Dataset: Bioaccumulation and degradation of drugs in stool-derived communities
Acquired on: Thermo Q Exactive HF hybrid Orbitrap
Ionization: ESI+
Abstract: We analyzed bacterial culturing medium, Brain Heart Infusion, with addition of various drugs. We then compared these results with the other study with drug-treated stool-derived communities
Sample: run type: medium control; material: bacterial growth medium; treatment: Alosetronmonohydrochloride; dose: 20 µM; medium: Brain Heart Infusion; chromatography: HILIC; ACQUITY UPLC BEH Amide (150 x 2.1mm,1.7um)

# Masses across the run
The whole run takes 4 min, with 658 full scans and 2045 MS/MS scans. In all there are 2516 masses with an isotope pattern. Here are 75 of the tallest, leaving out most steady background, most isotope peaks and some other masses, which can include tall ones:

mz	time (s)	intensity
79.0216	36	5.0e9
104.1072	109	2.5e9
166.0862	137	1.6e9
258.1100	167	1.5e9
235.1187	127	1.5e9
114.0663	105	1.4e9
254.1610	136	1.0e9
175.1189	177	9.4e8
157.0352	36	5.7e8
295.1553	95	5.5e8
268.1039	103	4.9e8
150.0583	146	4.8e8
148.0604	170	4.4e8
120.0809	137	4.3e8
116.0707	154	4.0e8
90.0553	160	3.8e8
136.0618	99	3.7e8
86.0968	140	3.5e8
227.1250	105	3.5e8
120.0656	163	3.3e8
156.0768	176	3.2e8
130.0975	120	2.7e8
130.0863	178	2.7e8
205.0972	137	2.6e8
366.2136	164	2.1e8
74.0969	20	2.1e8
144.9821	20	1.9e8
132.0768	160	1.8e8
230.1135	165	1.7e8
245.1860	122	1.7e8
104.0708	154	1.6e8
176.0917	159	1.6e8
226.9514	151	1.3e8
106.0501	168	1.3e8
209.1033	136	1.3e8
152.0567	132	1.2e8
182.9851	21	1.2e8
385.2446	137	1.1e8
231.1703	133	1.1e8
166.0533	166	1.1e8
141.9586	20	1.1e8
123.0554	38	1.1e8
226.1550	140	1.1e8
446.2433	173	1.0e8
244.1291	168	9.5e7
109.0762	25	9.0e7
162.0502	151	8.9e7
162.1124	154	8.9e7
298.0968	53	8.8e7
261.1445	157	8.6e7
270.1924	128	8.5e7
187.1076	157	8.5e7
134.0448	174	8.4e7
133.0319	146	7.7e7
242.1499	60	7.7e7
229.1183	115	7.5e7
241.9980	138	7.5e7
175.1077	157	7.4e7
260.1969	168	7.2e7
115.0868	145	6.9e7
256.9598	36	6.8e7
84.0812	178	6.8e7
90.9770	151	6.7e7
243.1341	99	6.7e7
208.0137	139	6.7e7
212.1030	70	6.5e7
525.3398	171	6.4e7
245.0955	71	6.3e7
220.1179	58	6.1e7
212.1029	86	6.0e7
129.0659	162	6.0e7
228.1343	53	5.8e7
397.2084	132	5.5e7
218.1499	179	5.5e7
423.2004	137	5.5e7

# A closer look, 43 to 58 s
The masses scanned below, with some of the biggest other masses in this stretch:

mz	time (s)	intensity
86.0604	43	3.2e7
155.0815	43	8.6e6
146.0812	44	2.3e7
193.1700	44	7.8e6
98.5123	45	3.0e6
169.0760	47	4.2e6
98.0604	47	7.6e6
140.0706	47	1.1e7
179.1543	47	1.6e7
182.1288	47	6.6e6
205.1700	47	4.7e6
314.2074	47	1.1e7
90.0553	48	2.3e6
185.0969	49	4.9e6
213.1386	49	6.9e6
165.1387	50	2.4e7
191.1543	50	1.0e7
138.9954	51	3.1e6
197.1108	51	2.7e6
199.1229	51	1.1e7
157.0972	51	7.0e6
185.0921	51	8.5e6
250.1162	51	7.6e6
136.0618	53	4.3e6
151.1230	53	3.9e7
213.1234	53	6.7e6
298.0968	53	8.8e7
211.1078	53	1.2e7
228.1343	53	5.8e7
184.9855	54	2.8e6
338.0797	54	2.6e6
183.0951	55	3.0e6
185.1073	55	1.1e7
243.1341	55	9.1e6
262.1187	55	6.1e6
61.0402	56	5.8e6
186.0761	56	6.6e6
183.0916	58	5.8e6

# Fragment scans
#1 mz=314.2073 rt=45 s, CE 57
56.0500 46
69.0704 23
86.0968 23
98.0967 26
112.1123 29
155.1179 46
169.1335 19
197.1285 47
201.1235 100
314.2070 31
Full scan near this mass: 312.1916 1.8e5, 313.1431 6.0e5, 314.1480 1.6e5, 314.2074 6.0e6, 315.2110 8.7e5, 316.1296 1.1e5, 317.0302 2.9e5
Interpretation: C15H28N3O4+; most likely C15H27N3O4 as [M+H]+. No structure assigned.
Annotated peaks:
- m/z 314.2070 C15H28N3O4+ (precursor)
- m/z 201.1235 C9H17N2O3+
- m/z 197.1285 C10H17N2O2+
- m/z 169.1335 C9H17N2O+
- m/z 155.1179 C8H15N2O+
- m/z 112.1123 C7H14N+
- m/z 98.0967 C6H12N+
- m/z 86.0968 C5H12N+
- m/z 69.0704 C5H9+
- m/z 56.0500 C3H6N+

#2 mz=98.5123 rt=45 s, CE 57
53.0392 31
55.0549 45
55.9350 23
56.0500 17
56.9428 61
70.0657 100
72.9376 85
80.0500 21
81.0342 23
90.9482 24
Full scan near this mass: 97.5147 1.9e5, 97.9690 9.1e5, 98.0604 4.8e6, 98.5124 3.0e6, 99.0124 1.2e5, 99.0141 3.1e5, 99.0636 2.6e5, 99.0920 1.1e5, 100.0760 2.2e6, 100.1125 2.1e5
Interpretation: Unknown. The spectrum may be mixed.

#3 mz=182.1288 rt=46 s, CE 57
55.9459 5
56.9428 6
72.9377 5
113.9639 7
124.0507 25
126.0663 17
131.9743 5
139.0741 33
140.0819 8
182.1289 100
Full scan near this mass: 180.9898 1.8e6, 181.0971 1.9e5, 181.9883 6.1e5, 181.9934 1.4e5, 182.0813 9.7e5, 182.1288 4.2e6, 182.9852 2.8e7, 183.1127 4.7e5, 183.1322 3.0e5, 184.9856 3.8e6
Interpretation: C9H16N3O+; most likely C9H15N3O as [M+H]+. No structure assigned.
Annotated peaks:
- m/z 182.1289 C9H16N3O+ (precursor)
- m/z 140.0819 C6H10N3O+
- m/z 139.0741 C6H9N3O+•
- m/z 126.0663 C5H8N3O+
- m/z 124.0507 C5H6N3O+

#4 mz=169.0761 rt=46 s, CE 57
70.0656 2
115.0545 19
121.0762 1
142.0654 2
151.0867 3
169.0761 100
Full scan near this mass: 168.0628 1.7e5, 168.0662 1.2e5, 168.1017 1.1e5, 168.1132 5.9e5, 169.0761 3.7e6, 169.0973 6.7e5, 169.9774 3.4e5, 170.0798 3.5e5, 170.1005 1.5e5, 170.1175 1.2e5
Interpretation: Tentatively Norharman, c1ccc2c(c1)[nH]c1cnccc12 or a related isomer (C11H8N2, [M+H]+).
Annotated peaks:
- m/z 169.0761 C11H9N2+ (precursor)
- m/z 142.0654 C10H8N+
- m/z 115.0545 C9H7+
Candidates for C11H8N2 [M+H]+, with the chance of each:
- 0.38 Norharman, c1ccc2c(c1)[nH]c1cnccc12
- 0.04 5-Carboline, c1ccc2c(c1)[nH]c1ccncc12
- 0.58 none of these

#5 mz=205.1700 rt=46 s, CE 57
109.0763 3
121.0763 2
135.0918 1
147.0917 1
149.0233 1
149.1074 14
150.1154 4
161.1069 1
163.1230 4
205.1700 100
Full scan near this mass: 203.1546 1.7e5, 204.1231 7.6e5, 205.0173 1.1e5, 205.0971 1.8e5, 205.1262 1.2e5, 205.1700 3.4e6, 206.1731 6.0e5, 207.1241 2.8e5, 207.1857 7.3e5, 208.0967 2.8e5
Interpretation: C13H21N2+; most likely C13H20N2 as [M+H]+. No structure assigned.
Annotated peaks:
- m/z 205.1700 C13H21N2+ (precursor)
- m/z 163.1230 C10H15N2+
- m/z 161.1069 C10H13N2+
- m/z 150.1154 C9H14N2+•
- m/z 149.1074 C9H13N2+
- m/z 147.0917 C9H11N2+
- m/z 135.0918 C8H11N2+
- m/z 121.0763 C7H9N2+
- m/z 109.0763 C6H9N2+

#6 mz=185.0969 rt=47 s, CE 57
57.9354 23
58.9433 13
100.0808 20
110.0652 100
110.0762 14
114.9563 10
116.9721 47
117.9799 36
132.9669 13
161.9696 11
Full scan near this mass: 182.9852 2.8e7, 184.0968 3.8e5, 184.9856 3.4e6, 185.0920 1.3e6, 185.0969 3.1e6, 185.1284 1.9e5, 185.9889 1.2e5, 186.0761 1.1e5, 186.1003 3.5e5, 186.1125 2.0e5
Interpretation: Precursor loses C2H5NO2 to 110.0652. The spectrum may be mixed.

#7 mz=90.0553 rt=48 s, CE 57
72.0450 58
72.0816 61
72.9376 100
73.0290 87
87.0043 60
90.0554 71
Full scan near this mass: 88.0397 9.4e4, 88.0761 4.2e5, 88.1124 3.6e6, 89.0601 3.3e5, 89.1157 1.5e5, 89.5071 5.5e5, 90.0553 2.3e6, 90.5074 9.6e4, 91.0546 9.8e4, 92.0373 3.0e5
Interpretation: Best ion formula, uncertain: C3H8NO2+. Much of the strong signal is not assigned to this ion.

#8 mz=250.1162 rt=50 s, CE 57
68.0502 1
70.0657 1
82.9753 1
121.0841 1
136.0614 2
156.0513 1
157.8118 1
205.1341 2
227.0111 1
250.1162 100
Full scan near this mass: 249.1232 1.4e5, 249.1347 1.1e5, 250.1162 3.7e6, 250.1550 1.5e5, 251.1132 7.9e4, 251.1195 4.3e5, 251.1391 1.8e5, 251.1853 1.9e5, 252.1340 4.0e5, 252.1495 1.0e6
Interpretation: C10H17N3NaO3+; most likely C10H17N3O3 as [M+Na]+. No structure assigned. Another ion of the same compound would help confirm this.
Annotated peaks:
- m/z 250.1162 C10H17N3NaO3+ (precursor)
- m/z 70.0657 C4H8N+
- m/z 68.0502 C4H6N+

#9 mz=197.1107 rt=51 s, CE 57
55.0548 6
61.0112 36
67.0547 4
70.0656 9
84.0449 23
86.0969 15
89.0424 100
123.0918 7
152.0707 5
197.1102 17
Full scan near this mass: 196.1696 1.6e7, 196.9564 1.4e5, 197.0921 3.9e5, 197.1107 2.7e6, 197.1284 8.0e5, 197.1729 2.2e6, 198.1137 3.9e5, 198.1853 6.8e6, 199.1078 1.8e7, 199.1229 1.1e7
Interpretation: Best ion formula, uncertain: C10H17N2S+. The spectrum may be mixed.
Annotated peaks:
- m/z 197.1102 C10H17N2S+ (precursor)
- m/z 123.0918 C7H11N2+
- m/z 89.0424 C4H9S+
- m/z 86.0969 C5H12N+
- m/z 70.0656 C4H8N+
- m/z 67.0547 C5H7+
- m/z 61.0112 C2H5S+
- m/z 55.0548 C4H7+

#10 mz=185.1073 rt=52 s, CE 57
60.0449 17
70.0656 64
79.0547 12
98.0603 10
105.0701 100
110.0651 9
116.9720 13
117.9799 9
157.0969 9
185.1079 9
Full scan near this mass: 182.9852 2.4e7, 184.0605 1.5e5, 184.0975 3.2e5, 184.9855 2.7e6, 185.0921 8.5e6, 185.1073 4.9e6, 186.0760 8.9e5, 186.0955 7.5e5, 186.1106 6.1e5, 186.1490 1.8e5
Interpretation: Tentatively 1-[(3-methylphenyl)methyl]pyrazin-1-ium, Cc1cccc(C[n+]2ccncc2)c1 or a related isomer (C12H13N2, [M]+). The spectrum may be mixed.
Annotated peaks:
- m/z 185.1079 C12H13N2+ (precursor)
- m/z 105.0701 C8H9+
- m/z 79.0547 C6H7+
- m/z 70.0656 C4H8N+
Candidates for C12H13N2 [M]+, with the chance of each:
- 0.43 1-[(3-methylphenyl)methyl]pyrazin-1-ium, Cc1cccc(C[n+]2ccncc2)c1
- 0.14 1-[(4-methylphenyl)methyl]pyrazin-1-ium, Cc1ccc(C[n+]2ccncc2)cc1
- 0.07 1-[(2-methylphenyl)methyl]pyrazin-1-ium, Cc1ccccc1C[n+]1ccncc1
- 0.04 1-(2-phenylethyl)pyrazin-1-ium, c1ccc(CC[n+]2ccncc2)cc1
- 0.32 none of these

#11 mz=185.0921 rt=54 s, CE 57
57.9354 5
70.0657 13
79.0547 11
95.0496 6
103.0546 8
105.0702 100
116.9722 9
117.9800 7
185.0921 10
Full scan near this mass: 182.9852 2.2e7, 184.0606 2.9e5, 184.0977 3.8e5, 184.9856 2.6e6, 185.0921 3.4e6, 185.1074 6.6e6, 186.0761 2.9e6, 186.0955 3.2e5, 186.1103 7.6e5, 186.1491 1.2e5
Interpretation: Composition C8H13N2O3+; not identified further. The spectrum may be mixed.

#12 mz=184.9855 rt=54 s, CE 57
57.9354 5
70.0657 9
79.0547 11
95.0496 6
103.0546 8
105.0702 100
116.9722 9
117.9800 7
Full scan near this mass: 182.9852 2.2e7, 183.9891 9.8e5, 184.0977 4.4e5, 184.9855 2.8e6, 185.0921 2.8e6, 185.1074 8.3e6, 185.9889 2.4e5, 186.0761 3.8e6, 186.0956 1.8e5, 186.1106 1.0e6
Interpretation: Reads as inorganic or metal-containing ion. A better scan would help confirm this. The spectrum may be mixed.

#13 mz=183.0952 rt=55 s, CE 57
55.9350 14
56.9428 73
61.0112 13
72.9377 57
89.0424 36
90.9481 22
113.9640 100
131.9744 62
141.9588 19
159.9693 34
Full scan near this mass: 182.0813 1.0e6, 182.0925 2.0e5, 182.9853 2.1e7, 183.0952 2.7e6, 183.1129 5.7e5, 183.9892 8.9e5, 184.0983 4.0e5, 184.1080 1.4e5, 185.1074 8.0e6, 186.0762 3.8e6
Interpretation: Reads as inorganic or metal-containing ion. The spectrum may be mixed.

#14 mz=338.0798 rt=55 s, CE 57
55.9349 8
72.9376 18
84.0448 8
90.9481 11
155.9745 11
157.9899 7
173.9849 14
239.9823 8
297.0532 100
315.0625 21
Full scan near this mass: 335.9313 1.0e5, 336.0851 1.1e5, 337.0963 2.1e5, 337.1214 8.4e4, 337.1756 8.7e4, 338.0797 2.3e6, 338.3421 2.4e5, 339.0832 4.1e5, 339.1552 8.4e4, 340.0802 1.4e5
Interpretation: Likely iron adduct ion: FeC13H20N3O4+.

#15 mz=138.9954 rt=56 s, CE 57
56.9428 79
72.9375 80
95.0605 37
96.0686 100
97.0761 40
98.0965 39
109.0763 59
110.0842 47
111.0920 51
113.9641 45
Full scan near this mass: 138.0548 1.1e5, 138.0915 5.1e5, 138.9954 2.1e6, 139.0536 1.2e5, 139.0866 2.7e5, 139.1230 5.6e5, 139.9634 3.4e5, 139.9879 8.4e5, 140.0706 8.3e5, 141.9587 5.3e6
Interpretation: Reads as inorganic or metal-containing ion.

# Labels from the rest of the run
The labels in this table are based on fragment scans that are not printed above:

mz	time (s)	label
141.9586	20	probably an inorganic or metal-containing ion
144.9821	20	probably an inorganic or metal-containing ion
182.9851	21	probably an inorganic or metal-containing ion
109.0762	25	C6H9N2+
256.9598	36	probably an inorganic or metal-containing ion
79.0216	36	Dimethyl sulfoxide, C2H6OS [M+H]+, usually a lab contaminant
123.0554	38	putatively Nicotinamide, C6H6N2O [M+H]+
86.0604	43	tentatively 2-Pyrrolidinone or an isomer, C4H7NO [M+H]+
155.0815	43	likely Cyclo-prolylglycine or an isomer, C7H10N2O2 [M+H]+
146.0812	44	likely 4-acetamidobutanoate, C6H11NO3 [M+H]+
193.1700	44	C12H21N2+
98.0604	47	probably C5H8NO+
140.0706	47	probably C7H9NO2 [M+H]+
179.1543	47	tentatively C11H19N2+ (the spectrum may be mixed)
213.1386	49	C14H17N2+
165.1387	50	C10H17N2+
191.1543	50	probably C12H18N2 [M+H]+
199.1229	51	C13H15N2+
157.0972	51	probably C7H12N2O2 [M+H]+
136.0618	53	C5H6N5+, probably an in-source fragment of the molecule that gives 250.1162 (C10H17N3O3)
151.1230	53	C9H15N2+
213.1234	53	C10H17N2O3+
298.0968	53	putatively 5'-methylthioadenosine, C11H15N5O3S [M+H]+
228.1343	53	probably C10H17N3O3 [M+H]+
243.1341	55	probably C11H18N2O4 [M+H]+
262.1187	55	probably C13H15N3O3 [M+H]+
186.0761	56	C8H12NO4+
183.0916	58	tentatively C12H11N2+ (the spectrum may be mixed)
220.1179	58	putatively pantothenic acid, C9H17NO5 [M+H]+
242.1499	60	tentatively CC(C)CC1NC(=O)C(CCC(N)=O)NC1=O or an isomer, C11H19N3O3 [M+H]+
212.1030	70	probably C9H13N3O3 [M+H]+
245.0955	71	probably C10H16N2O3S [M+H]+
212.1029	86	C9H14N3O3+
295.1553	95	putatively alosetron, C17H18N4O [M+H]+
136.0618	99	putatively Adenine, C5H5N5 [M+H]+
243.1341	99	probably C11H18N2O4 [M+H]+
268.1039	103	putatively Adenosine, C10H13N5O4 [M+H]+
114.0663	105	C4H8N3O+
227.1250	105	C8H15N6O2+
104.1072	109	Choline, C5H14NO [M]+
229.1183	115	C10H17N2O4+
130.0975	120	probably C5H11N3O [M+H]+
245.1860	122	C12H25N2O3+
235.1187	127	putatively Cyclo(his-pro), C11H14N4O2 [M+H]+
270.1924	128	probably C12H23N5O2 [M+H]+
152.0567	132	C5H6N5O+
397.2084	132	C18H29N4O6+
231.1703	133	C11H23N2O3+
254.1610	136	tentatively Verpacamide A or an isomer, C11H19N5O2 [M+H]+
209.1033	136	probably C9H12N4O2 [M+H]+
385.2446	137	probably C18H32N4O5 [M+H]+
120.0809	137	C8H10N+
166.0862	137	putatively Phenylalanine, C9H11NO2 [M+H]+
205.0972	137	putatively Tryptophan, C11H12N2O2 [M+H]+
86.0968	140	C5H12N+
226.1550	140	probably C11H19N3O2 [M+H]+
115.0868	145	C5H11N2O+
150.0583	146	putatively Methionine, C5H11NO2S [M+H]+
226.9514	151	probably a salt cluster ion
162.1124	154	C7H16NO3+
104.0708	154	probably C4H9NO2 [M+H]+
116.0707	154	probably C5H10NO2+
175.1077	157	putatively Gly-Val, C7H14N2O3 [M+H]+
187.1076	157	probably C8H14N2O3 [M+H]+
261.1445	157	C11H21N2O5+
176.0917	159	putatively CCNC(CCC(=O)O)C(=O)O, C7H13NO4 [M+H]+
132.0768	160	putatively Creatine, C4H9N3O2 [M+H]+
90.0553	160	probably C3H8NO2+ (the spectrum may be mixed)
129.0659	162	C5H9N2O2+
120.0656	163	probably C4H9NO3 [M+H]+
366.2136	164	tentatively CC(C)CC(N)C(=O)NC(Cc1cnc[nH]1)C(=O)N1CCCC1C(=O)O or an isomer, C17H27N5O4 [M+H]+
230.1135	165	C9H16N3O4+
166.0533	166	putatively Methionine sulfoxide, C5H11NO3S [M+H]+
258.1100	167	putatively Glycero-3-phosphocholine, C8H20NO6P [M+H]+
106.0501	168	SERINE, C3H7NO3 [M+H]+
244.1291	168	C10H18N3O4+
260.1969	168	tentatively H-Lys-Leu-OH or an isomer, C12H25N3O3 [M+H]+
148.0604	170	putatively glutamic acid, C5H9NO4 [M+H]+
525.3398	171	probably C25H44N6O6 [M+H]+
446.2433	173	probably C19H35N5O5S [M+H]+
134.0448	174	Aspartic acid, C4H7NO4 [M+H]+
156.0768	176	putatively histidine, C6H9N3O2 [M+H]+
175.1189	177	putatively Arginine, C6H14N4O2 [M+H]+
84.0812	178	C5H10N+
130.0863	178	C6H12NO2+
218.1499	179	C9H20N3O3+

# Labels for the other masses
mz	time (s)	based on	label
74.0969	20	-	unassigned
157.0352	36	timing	probably [2M+H]+ of the molecule that gives 79.0216 (Dimethyl sulfoxide), usually a lab contaminant
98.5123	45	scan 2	unassigned
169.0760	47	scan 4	tentatively Norharman or an isomer, C11H8N2 [M+H]+
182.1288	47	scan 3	probably C9H15N3O [M+H]+
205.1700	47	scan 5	probably C13H20N2 [M+H]+
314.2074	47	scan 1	probably C15H27N3O4 [M+H]+
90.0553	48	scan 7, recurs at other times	tentatively C3H8NO2+ (the spectrum may be mixed) (perhaps background, or a peak's tail)
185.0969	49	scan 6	unassigned
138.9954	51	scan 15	probably an inorganic or metal-containing ion
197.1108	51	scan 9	tentatively C10H17N2S+ (the spectrum may be mixed)
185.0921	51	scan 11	probably C8H13N2O3+ (the spectrum may be mixed)
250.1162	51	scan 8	probably C10H17N3O3 [M+Na]+
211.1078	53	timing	probably [M+H-NH3]+ of the molecule that gives 228.1343 (C10H17N3O3)
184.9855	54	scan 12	probably an inorganic or metal-containing ion
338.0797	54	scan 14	probably an iron adduct ion
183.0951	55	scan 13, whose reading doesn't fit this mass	unassigned
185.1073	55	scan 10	tentatively 1-[(3-methylphenyl)methyl]pyrazin-1-ium or an isomer, C12H13N2 [M]+ (the spectrum may be mixed)
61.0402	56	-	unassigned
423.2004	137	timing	probably [M+K]+ of the molecule that gives 385.2446 (C18H32N4O5)
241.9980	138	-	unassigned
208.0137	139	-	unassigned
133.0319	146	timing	probably [M+H-NH3]+ of the molecule that gives 150.0583 (putatively Methionine)
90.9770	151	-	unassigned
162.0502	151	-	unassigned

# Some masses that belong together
- At 36 s, 2 masses probably come from one molecule, Dimethyl sulfoxide (C2H6OS), usually a lab contaminant: 79.0216 [M+H]+ and 157.0352 [2M+H]+.
- At 51 s, 2 masses probably come from one molecule, C10H17N3O3: 250.1162 [M+Na]+ and 136.0618 fragment.
- At 53 s, 2 masses probably come from one molecule, C10H17N3O3: 228.1343 [M+H]+ and 211.1078 [M+H-NH3]+.
- At 137 s, 2 masses probably come from one molecule, C18H32N4O5: 385.2446 [M+H]+ and 423.2004 [M+K]+.
- At 146 s, 2 masses probably come from one molecule, putatively Methionine (C5H11NO2S): 150.0583 [M+H]+ and 133.0319 [M+H-NH3]+.